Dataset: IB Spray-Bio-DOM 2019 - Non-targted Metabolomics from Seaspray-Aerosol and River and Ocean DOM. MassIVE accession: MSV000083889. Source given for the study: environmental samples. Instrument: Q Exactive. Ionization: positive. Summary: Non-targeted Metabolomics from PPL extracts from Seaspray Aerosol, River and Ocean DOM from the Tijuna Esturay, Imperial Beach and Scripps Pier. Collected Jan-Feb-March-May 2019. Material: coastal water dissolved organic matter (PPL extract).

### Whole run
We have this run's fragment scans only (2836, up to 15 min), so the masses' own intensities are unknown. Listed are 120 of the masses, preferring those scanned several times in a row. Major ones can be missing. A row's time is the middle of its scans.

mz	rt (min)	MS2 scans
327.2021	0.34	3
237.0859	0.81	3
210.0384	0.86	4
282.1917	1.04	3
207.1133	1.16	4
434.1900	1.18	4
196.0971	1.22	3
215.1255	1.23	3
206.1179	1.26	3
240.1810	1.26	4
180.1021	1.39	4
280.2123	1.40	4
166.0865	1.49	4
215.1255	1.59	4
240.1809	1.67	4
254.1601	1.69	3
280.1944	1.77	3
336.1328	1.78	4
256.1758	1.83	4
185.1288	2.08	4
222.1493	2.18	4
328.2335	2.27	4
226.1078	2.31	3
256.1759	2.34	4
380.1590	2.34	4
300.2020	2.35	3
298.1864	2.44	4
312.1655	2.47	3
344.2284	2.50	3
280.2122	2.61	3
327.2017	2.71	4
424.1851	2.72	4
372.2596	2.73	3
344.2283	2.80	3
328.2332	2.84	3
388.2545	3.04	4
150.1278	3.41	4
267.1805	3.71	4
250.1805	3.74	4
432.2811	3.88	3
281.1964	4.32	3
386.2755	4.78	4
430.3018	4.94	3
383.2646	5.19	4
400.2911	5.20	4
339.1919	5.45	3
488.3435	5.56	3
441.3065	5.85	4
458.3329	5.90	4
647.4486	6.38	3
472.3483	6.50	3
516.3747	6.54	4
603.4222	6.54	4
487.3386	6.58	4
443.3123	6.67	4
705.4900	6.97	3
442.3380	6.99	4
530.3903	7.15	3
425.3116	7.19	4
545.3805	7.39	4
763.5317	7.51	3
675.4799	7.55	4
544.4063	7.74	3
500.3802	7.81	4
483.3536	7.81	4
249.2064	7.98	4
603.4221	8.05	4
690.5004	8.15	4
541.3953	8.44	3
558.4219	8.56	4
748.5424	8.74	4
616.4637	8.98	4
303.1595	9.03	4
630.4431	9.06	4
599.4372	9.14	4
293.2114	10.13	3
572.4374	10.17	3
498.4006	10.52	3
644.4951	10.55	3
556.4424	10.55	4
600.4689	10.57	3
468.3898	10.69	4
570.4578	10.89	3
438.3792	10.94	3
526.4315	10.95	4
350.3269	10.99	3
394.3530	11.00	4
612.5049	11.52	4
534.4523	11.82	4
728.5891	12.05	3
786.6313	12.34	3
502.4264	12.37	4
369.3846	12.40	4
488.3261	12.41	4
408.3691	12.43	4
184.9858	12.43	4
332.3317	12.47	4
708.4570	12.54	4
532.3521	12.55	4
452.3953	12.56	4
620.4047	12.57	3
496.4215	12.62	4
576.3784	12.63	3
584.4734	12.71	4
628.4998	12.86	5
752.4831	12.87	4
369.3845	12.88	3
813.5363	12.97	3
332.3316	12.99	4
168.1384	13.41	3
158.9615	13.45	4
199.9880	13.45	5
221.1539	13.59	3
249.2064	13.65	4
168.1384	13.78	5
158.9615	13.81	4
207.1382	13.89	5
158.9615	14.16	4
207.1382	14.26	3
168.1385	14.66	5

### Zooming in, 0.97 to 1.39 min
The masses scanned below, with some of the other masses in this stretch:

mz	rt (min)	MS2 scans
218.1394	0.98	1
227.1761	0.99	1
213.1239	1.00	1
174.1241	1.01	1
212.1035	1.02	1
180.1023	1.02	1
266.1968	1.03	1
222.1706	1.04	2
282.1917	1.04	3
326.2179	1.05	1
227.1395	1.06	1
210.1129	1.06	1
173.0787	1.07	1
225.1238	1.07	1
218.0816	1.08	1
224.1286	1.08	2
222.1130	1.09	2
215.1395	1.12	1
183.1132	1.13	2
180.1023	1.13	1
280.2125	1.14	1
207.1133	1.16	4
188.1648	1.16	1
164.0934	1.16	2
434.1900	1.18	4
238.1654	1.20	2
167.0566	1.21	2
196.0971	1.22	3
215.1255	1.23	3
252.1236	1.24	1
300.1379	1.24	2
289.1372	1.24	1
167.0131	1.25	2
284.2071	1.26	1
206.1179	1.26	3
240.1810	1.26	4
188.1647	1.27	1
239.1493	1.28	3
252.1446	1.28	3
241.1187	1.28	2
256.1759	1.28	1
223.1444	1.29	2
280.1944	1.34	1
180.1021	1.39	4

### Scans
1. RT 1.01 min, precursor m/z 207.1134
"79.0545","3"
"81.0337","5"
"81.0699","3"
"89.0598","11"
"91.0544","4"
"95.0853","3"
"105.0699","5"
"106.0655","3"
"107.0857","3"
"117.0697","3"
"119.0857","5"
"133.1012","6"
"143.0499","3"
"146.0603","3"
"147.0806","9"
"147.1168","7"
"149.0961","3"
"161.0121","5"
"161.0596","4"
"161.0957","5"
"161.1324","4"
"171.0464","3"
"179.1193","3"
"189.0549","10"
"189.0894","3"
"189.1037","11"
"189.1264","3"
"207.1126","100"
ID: Likely formula C11H14N2O2 ([M+H]+, ion C11H15N2O2+).
Peaks: 207.1126 = C11H15N2O2+ precursor; 161.0596 = C10H9O2+ (CH6N2 lost); 149.0961 = C10H13O+ (CH2N2O lost); 147.0806 = C10H11O+ (CH4N2O lost); 146.0603 = C9H8NO+ (C2H7NO lost); 143.0499 = C10H7O+; 119.0857 = C9H11+ (C2H4N2O2 lost); 117.0697 = C9H9+ (C2H6N2O2 lost); 107.0857 = C8H11+; 106.0655 = C7H8N+; 105.0699 = C8H9+; 95.0853 = C7H11+; 91.0544 = C7H7+; 81.0699 = C6H9+; 81.0337 = C5H5O+; 79.0545 = C6H7+

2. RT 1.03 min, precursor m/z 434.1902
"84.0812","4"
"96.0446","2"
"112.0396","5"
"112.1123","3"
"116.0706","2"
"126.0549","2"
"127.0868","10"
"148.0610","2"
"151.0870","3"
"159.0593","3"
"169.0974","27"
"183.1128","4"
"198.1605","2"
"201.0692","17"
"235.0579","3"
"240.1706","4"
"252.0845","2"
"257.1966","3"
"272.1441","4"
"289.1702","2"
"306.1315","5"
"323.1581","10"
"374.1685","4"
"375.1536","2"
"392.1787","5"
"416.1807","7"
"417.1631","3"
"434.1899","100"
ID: Likely formula C17H31N5O4S2 ([M+H]+, ion C17H32N5O4S2+).
Peaks: 434.1899 = C17H32N5O4S2+ precursor; 417.1631 = C17H29N4O4S2+ (NH3 lost); 392.1787 = C15H30N5O3S2+ (C2H2O lost); 374.1685 = C15H28N5O2S2+ (C2H4O2 lost); 323.1581 = C12H27N4O2S2+; 306.1315 = C12H24N3O2S2+; 289.1702 = C12H25N4O2S+; 257.1966 = C12H25N4O2+; 240.1706 = C12H22N3O2+; 198.1605 = C10H20N3O+; 183.1128 = C9H15N2O2+; 169.0974 = C8H13N2O2+; 159.0593 = C6H11N2OS+; 151.0870 = C8H11N2O+; 148.0610 = C5H10NO4+; 127.0868 = C6H11N2O+; 126.0549 = C6H8NO2+; 116.0706 = C5H10NO2+; 112.1123 = C7H14N+; 112.0396 = C5H6NO2+; 96.0446 = C5H6NO+; 84.0812 = C5H10N+

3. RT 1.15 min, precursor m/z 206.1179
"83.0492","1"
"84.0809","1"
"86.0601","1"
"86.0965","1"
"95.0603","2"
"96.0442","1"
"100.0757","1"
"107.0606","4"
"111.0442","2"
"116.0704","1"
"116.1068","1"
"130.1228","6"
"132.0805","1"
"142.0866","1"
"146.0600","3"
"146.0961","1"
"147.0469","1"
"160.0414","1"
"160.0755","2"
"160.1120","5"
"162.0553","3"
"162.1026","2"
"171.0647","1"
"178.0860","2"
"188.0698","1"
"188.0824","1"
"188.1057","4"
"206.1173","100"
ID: Likely formula C12H15NO2 ([M+H]+, ion C12H16NO2+).
Peaks: 206.1173 = C12H16NO2+ precursor; 178.0860 = C10H12NO2+ (C2H4 lost); 162.0553 = C9H8NO2+ (C3H8 lost); 160.1120 = C11H14N+ (CH2O2 lost); 160.0755 = C10H10NO+ (C2H6O lost); 146.0961 = C10H12N+ (C2H4O2 lost); 146.0600 = C9H8NO+ (C3H8O lost); 142.0866 = C7H12NO2+ (C5H4 lost); 132.0805 = C9H10N+ (C3H6O2 lost); 116.0704 = C5H10NO2+ (C7H6 lost); 111.0442 = C6H7O2+ (C6H9N lost); 100.0757 = C5H10NO+; 96.0442 = C5H6NO+; 86.0965 = C5H12N+; 86.0601 = C4H8NO+; 84.0809 = C5H10N+; 83.0492 = C5H7O+

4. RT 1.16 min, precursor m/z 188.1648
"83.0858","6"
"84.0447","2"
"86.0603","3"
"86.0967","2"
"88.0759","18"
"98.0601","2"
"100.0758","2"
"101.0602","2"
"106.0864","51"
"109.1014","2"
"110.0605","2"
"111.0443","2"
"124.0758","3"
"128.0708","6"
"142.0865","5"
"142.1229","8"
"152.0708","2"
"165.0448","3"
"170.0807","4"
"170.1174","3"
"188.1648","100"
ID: [M+H]+ of C10H21NO2; best candidate, uncertain: Cyclohexyldiethanolamine, OCCN(CCO)C1CCCCC1. Likely class: Organonitrogen compounds.
Ranked candidates for C10H21NO2 [M+H]+: Cyclohexyldiethanolamine, OCCN(CCO)C1CCCCC1: 66%; none of these: 34%
Peaks: 188.1648 = C10H22NO2+ precursor; 142.1229 = C8H16NO+ (C2H6O lost); 106.0864 = C4H12NO2+ (C6H10 lost); 100.0758 = C5H10NO+ (C5H12O lost); 88.0759 = C4H10NO+; 86.0603 = C4H8NO+; 83.0858 = C6H11+

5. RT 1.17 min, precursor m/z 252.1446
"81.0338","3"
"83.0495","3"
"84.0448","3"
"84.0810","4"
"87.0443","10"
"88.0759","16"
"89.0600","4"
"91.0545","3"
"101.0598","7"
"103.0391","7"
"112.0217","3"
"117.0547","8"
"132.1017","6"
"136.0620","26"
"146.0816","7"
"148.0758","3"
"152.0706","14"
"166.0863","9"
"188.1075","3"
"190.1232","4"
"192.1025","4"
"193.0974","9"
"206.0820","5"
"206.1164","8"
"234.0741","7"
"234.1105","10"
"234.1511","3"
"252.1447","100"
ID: Best ion formula, uncertain: C10H22NO6+. Another ion of the same compound would help confirm this.
Peaks: 252.1447 = C10H22NO6+ precursor; 166.0863 = C9H12NO2+; 152.0706 = C8H10NO2+; 148.0758 = C9H10NO+; 146.0816 = C6H12NO3+; 132.1017 = C6H14NO2+; 117.0547 = C5H9O3+; 103.0391 = C4H7O3+; 101.0598 = C5H9O2+; 91.0545 = C7H7+; 89.0600 = C4H9O2+; 88.0759 = C4H10NO+; 87.0443 = C4H7O2+; 84.0810 = C5H10N+; 84.0448 = C4H6NO+; 83.0495 = C5H7O+; 81.0338 = C5H5O+

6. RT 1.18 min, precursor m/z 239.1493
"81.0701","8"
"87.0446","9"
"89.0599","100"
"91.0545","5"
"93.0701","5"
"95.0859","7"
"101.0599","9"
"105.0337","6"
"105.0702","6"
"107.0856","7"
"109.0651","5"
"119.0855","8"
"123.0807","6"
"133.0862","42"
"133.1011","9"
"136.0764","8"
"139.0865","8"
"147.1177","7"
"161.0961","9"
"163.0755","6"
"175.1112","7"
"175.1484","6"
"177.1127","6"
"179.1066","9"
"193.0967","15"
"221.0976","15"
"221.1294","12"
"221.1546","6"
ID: Small ions: 139.0865 C7H11N2O+, 89.0599 C4H9O2+. Possible markers: 89.0599 (polyethylene glycol unit). Tentative formulas, best first: C10H23O6+, score 0.40. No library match.

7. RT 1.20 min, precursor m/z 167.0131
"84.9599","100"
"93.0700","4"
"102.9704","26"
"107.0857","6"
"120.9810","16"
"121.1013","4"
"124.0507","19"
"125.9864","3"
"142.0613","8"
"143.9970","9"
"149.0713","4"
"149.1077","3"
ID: Likely inorganic or metal-containing ion. This scan alone may not settle the call.

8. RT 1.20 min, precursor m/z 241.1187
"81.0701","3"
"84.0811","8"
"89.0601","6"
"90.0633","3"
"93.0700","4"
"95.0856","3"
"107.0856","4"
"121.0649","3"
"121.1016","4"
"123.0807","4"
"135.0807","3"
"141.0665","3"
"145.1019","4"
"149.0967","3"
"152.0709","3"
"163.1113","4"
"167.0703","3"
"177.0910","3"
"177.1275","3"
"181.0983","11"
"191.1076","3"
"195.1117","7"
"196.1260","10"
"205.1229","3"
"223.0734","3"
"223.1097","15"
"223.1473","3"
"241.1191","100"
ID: Likely formula C11H16N2O4 ([M+H]+, ion C11H17N2O4+). This scan alone may not settle the call.
Peaks: 241.1191 = C11H17N2O4+ precursor; 181.0983 = C9H13N2O2+ (C2H4O2 lost); 167.0703 = C9H11O3+ (C2H6N2O lost); 152.0709 = C8H10NO2+ (C3H7NO2 lost); 149.0967 = C10H13O+ (CH4N2O3 lost); 141.0665 = C6H9N2O2+; 135.0807 = C9H11O+; 123.0807 = C8H11O+; 121.1016 = C9H13+; 121.0649 = C8H9O+; 107.0856 = C8H11+; 95.0856 = C7H11+; 93.0700 = C7H9+; 89.0601 = C4H9O2+; 84.0811 = C5H10N+; 81.0701 = C6H9+

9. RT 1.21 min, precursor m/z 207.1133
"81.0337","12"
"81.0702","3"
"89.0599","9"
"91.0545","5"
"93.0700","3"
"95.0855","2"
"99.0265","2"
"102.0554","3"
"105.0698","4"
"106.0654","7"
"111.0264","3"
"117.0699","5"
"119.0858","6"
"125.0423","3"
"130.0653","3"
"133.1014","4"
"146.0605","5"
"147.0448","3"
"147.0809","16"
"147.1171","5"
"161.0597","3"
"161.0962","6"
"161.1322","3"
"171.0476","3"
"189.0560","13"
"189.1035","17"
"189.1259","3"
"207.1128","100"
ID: Likely formula C11H14N2O2 ([M+H]+, ion C11H15N2O2+).
Peaks: 207.1128 = C11H15N2O2+ precursor; 161.0597 = C10H9O2+ (CH6N2 lost); 147.0809 = C10H11O+ (CH4N2O lost); 147.0448 = C9H7O2+ (C2H8N2 lost); 146.0605 = C9H8NO+ (C2H7NO lost); 130.0653 = C9H8N+ (C2H7NO2 lost); 119.0858 = C9H11+ (C2H4N2O2 lost); 117.0699 = C9H9+ (C2H6N2O2 lost); 106.0654 = C7H8N+; 105.0698 = C8H9+; 102.0554 = C4H8NO2+; 95.0855 = C7H11+; 93.0700 = C7H9+; 91.0545 = C7H7+; 81.0702 = C6H9+; 81.0337 = C5H5O+

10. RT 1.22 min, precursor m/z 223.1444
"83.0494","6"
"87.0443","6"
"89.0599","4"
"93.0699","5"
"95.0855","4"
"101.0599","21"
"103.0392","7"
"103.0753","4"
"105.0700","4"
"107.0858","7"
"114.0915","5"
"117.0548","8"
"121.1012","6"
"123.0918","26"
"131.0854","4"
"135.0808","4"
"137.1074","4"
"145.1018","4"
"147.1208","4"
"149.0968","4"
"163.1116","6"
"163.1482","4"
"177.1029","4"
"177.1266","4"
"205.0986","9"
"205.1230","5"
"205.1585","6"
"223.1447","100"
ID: Best ion formula, uncertain: C12H19N2O2+.
Peaks: 223.1447 = C12H19N2O2+ precursor; 177.1029 = C10H13N2O+ (C2H6O lost); 163.1116 = C11H15O+ (CH4N2O lost); 149.0968 = C10H13O+ (C2H6N2O lost); 145.1018 = C11H13+ (CH6N2O2 lost); 137.1074 = C8H13N2+ (C4H6O2 lost); 135.0808 = C9H11O+ (C3H8N2O lost); 131.0854 = C10H11+ (C2H8N2O2 lost); 123.0918 = C7H11N2+; 121.1012 = C9H13+; 114.0915 = C6H12NO+; 107.0858 = C8H11+; 105.0700 = C8H9+; 103.0753 = C5H11O2+; 101.0599 = C5H9O2+; 95.0855 = C7H11+; 93.0699 = C7H9+; 87.0443 = C4H7O2+; 83.0494 = C5H7O+

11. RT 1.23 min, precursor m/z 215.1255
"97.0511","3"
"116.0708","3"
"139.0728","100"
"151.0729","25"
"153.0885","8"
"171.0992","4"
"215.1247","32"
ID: [M+H]+ of C7H14N6O2; a weak lead is 2-N,4-N-bis(methoxymethyl)-1,3,5-triazine-2,4,6-triamine, COCNc1nc(N)nc(NCOC)n1 or something close to it.

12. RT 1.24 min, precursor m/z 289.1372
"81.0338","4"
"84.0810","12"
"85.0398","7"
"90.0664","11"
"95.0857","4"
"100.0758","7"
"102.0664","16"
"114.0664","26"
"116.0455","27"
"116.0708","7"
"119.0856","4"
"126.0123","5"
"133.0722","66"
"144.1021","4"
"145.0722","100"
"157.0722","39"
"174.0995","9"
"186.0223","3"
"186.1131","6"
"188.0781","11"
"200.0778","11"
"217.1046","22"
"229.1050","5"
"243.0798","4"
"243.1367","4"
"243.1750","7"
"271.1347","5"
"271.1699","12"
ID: Composition C8H17N8O4+; not identified further.
Peaks: 229.1050 = C7H13N6O3+ (CH4N2O lost); 217.1046 = C6H13N6O3+ (C2H4N2O lost); 200.0778 = C6H10N5O3+ (C2H7N3O lost); 188.0781 = C5H10N5O3+; 174.0995 = C5H12N5O2+; 157.0722 = C5H9N4O2+; 145.0722 = C4H9N4O2+; 116.0455 = C3H6N3O2+; 114.0664 = C4H8N3O+; 102.0664 = C3H8N3O+; 85.0398 = C3H5N2O+

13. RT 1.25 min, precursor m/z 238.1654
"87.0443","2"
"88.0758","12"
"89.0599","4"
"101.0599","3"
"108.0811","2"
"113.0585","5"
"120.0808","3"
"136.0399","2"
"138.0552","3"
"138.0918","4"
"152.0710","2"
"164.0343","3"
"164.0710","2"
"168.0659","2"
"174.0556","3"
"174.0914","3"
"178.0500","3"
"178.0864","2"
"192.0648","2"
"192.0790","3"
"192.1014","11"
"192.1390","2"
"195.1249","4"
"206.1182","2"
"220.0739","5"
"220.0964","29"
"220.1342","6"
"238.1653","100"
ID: Best ion formula, uncertain: C10H24NO5+.

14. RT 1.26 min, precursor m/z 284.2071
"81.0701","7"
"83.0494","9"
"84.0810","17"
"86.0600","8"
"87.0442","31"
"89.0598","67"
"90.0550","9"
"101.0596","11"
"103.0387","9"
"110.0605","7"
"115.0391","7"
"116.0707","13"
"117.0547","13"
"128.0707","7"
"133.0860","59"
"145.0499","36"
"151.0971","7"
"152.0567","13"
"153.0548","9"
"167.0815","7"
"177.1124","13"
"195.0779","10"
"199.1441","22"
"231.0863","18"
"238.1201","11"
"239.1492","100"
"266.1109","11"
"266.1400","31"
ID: Likely formula C12H26O6 ([M+NH4]+, ion C12H30NO6+). Likely class: Organooxygen compounds. This scan alone may not settle the call.
Ranked candidates for C12H26O6 [M+NH4]+: 3,6,9,12,15-Pentaoxaheptadecan-1-ol, CCOCCOCCOCCOCCOCCO: 49%; none of these: 51%
Peaks: 239.1492 = C10H23O6+ (C2H7N lost); 151.0971 = C6H15O4+; 145.0499 = C6H9O4+; 117.0547 = C5H9O3+; 115.0391 = C5H7O3+; 103.0387 = C4H7O3+; 101.0596 = C5H9O2+; 89.0598 = C4H9O2+; 87.0442 = C4H7O2+; 83.0494 = C5H7O+; 81.0701 = C6H9+

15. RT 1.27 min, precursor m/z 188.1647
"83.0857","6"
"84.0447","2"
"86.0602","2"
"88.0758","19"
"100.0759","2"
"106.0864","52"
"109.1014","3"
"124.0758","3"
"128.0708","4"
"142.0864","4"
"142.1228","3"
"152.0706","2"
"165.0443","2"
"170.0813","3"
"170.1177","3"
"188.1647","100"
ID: [M+H]+ of C10H21NO2; best candidate, uncertain: Cyclohexyldiethanolamine, OCCN(CCO)C1CCCCC1. Likely class: Organonitrogen compounds.
Ranked candidates for C10H21NO2 [M+H]+: Cyclohexyldiethanolamine, OCCN(CCO)C1CCCCC1: 67%; none of these: 33%
Peaks: 188.1647 = C10H22NO2+ precursor; 142.1228 = C8H16NO+ (C2H6O lost); 109.1014 = C8H13+; 106.0864 = C4H12NO2+ (C6H10 lost); 100.0759 = C5H10NO+ (C5H12O lost); 88.0758 = C4H10NO+; 83.0857 = C6H11+

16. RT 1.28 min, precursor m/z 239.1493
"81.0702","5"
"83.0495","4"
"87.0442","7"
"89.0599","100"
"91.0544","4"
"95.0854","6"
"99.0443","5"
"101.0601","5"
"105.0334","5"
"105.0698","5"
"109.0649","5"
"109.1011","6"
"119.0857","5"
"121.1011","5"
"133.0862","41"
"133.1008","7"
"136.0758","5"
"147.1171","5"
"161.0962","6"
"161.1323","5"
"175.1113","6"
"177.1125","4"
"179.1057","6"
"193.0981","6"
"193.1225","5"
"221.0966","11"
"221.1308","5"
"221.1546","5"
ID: Tentative formulas, best first: C10H23O6+, score 0.63. The first would be C10H22O6 as [M+H]+. Under C10H23O6+: fragment formulas: 177.1125 C8H17O4+, 121.1011 C9H13+, 119.0857 C9H11+, 109.1011 C8H13+, 109.0649 C7H9O+, 105.0698 C8H9+, 105.0334 C7H5O+, 101.0601 C5H9O2+, 99.0443 C5H7O2+, 95.0854 C7H11+, 91.0544 C7H7+, 89.0599 C4H9O2+, 87.0442 C4H7O2+, 83.0495 C5H7O+, 81.0702 C6H9+. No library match.

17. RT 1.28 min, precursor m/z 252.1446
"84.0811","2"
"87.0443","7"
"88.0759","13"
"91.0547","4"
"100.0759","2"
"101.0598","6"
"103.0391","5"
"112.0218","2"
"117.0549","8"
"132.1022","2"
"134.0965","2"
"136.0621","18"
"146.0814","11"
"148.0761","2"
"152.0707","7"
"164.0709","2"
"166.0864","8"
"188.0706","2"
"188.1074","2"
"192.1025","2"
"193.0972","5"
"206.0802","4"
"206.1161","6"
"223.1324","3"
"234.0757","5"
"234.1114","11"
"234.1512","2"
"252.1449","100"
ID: Best ion formula, uncertain: C10H22NO6+. Another ion of the same compound would help confirm this.
Peaks: 252.1449 = C10H22NO6+ precursor; 166.0864 = C9H12NO2+; 164.0709 = C9H10NO2+; 152.0707 = C8H10NO2+; 148.0761 = C9H10NO+; 146.0814 = C6H12NO3+; 134.0965 = C9H12N+; 132.1022 = C6H14NO2+; 117.0549 = C5H9O3+; 103.0391 = C4H7O3+; 101.0598 = C5H9O2+; 100.0759 = C5H10NO+; 91.0547 = C7H7+; 88.0759 = C4H10NO+; 87.0443 = C4H7O2+; 84.0811 = C5H10N+

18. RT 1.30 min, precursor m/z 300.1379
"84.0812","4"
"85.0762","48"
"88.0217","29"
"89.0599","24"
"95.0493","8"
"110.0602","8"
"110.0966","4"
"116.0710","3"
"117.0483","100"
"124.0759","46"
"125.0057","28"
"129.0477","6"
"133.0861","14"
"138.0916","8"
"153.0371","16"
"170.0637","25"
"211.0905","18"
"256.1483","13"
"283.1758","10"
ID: Likely formula C13H21N3O3S ([M+H]+, ion C13H22N3O3S+).
Peaks: 256.1483 = C12H22N3OS+ (CO2 lost); 211.0905 = C10H15N2OS+ (C3H7NO2 lost); 170.0637 = C8H12NOS+; 153.0371 = C8H9OS+; 138.0916 = C8H12NO+; 129.0477 = C5H9N2S+; 125.0057 = C6H5OS+; 124.0759 = C7H10NO+; 117.0483 = C4H9N2S+; 110.0602 = C6H8NO+; 95.0493 = C6H7O+; 88.0217 = C3H6NS+; 85.0762 = C4H9N2+; 84.0812 = C5H10N+

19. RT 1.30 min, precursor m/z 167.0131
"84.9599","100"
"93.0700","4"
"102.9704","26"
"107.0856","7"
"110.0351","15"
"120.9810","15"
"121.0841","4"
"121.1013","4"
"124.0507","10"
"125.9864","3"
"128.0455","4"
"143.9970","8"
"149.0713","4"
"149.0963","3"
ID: Likely inorganic or metal-containing ion.

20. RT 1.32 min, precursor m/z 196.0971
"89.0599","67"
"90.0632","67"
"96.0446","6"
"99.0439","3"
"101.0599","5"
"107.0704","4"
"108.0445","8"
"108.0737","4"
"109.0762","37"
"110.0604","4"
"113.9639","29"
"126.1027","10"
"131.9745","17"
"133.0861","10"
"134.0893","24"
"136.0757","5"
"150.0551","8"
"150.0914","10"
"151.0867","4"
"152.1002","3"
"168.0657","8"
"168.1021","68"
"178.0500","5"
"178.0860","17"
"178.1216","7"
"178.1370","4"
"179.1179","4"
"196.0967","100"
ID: Best ion formula, uncertain: C10H14NO3+.

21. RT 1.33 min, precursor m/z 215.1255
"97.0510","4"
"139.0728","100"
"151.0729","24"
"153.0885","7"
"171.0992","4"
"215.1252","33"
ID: [M+H]+ of C7H14N6O2; a weak lead is 2-N,4-N-bis(methoxymethyl)-1,3,5-triazine-2,4,6-triamine, COCNc1nc(N)nc(NCOC)n1 or something close to it.

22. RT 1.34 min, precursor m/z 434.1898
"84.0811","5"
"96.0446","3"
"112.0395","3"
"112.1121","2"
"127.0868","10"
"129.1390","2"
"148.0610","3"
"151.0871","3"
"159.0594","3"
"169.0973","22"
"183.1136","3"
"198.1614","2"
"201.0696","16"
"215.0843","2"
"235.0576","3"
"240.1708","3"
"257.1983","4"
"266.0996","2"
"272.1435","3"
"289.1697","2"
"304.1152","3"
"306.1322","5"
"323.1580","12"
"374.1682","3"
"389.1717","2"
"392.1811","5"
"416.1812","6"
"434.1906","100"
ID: Likely formula C17H31N5O4S2 ([M+H]+, ion C17H32N5O4S2+). Likely class: Carboxylic acids and derivatives.
Peaks: 434.1906 = C17H32N5O4S2+ precursor; 374.1682 = C15H28N5O2S2+ (C2H4O2 lost); 323.1580 = C12H27N4O2S2+; 304.1152 = C12H22N3O2S2+; 289.1697 = C12H25N4O2S+; 272.1435 = C12H22N3O2S+; 266.0996 = C9H20N3O2S2+; 257.1983 = C12H25N4O2+; 240.1708 = C12H22N3O2+; 215.0843 = C9H15N2O2S+; 183.1136 = C9H15N2O2+; 169.0973 = C8H13N2O2+; 159.0594 = C6H11N2OS+; 151.0871 = C8H11N2O+; 129.1390 = C7H17N2+; 127.0868 = C6H11N2O+; 112.1121 = C7H14N+; 112.0395 = C5H6NO2+; 96.0446 = C5H6NO+; 84.0811 = C5H10N+

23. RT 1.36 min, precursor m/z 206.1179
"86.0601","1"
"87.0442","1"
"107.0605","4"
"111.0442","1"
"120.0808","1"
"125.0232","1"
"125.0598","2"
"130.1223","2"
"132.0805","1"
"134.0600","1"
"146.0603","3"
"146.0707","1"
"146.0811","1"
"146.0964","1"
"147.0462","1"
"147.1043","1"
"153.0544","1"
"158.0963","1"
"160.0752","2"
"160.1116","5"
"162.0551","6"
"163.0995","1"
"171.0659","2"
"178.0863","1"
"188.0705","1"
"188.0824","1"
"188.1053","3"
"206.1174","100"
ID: Composition C12H16NO2+; not identified further.
Peaks: 206.1174 = C12H16NO2+ precursor; 178.0863 = C10H12NO2+ (C2H4 lost); 163.0995 = C10H13NO+•; 162.0551 = C9H8NO2+ (C3H8 lost); 160.1116 = C11H14N+ (CH2O2 lost); 160.0752 = C10H10NO+ (C2H6O lost); 158.0963 = C11H12N+ (CH4O2 lost); 147.1043 = C10H13N+•; 146.0964 = C10H12N+ (C2H4O2 lost); 146.0603 = C9H8NO+ (C3H8O lost); 134.0600 = C8H8NO+ (C4H8O lost); 132.0805 = C9H10N+ (C3H6O2 lost); 125.0598 = C7H9O2+ (C5H7N lost); 120.0808 = C8H10N+ (C4H6O2 lost); 111.0442 = C6H7O2+ (C6H9N lost); 87.0442 = C4H7O2+; 86.0601 = C4H8NO+

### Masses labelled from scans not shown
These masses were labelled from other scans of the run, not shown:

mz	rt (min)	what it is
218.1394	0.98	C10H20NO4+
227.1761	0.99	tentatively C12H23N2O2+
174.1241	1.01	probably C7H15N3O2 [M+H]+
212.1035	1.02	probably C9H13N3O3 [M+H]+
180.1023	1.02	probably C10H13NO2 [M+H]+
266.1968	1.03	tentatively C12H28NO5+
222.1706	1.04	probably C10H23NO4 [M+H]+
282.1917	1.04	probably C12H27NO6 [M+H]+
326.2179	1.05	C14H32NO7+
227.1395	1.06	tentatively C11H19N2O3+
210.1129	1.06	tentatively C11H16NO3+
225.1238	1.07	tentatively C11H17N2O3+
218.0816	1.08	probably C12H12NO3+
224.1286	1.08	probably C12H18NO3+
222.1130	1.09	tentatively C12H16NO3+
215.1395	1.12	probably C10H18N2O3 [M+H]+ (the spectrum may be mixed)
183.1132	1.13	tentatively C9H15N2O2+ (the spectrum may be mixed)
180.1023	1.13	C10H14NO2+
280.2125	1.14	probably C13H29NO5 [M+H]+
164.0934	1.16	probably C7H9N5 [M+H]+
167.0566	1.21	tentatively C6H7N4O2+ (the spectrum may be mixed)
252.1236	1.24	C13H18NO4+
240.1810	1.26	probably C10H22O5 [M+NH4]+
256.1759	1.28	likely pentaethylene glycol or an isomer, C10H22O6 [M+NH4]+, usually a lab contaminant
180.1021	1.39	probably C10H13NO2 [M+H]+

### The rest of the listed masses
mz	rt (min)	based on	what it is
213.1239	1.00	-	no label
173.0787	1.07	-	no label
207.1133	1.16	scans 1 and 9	probably C11H14N2O2 [M+H]+
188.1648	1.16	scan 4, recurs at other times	tentatively Cyclohexyldiethanolamine, C10H21NO2 [M+H]+, usually a lab contaminant (perhaps background, or a peak's tail)
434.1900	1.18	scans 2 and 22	probably C17H31N5O4S2 [M+H]+
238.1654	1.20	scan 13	tentatively C10H24NO5+
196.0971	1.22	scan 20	tentatively C10H14NO3+
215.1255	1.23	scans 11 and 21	tentatively 2-N,4-N-bis(methoxymethyl)-1,3,5-triazine-2,4,6-triamine or an isomer, C7H14N6O2 [M+H]+, usually a lab contaminant
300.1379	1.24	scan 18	probably C13H21N3O3S [M+H]+
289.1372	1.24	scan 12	C8H17N8O4+
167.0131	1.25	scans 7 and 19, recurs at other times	probably an inorganic or metal-containing ion (perhaps background, or a peak's tail)
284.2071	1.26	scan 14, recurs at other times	probably C12H26O6 [M+NH4]+ (perhaps background, or a peak's tail)
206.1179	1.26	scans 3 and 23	probably C12H15NO2 [M+H]+
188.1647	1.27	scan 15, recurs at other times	tentatively Cyclohexyldiethanolamine, C10H21NO2 [M+H]+, usually a lab contaminant (perhaps background, or a peak's tail)
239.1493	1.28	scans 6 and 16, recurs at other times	no label (perhaps background, or a peak's tail)
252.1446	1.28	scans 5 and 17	tentatively C10H22NO6+
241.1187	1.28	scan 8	probably C11H16N2O4 [M+H]+
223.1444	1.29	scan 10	tentatively C12H19N2O2+
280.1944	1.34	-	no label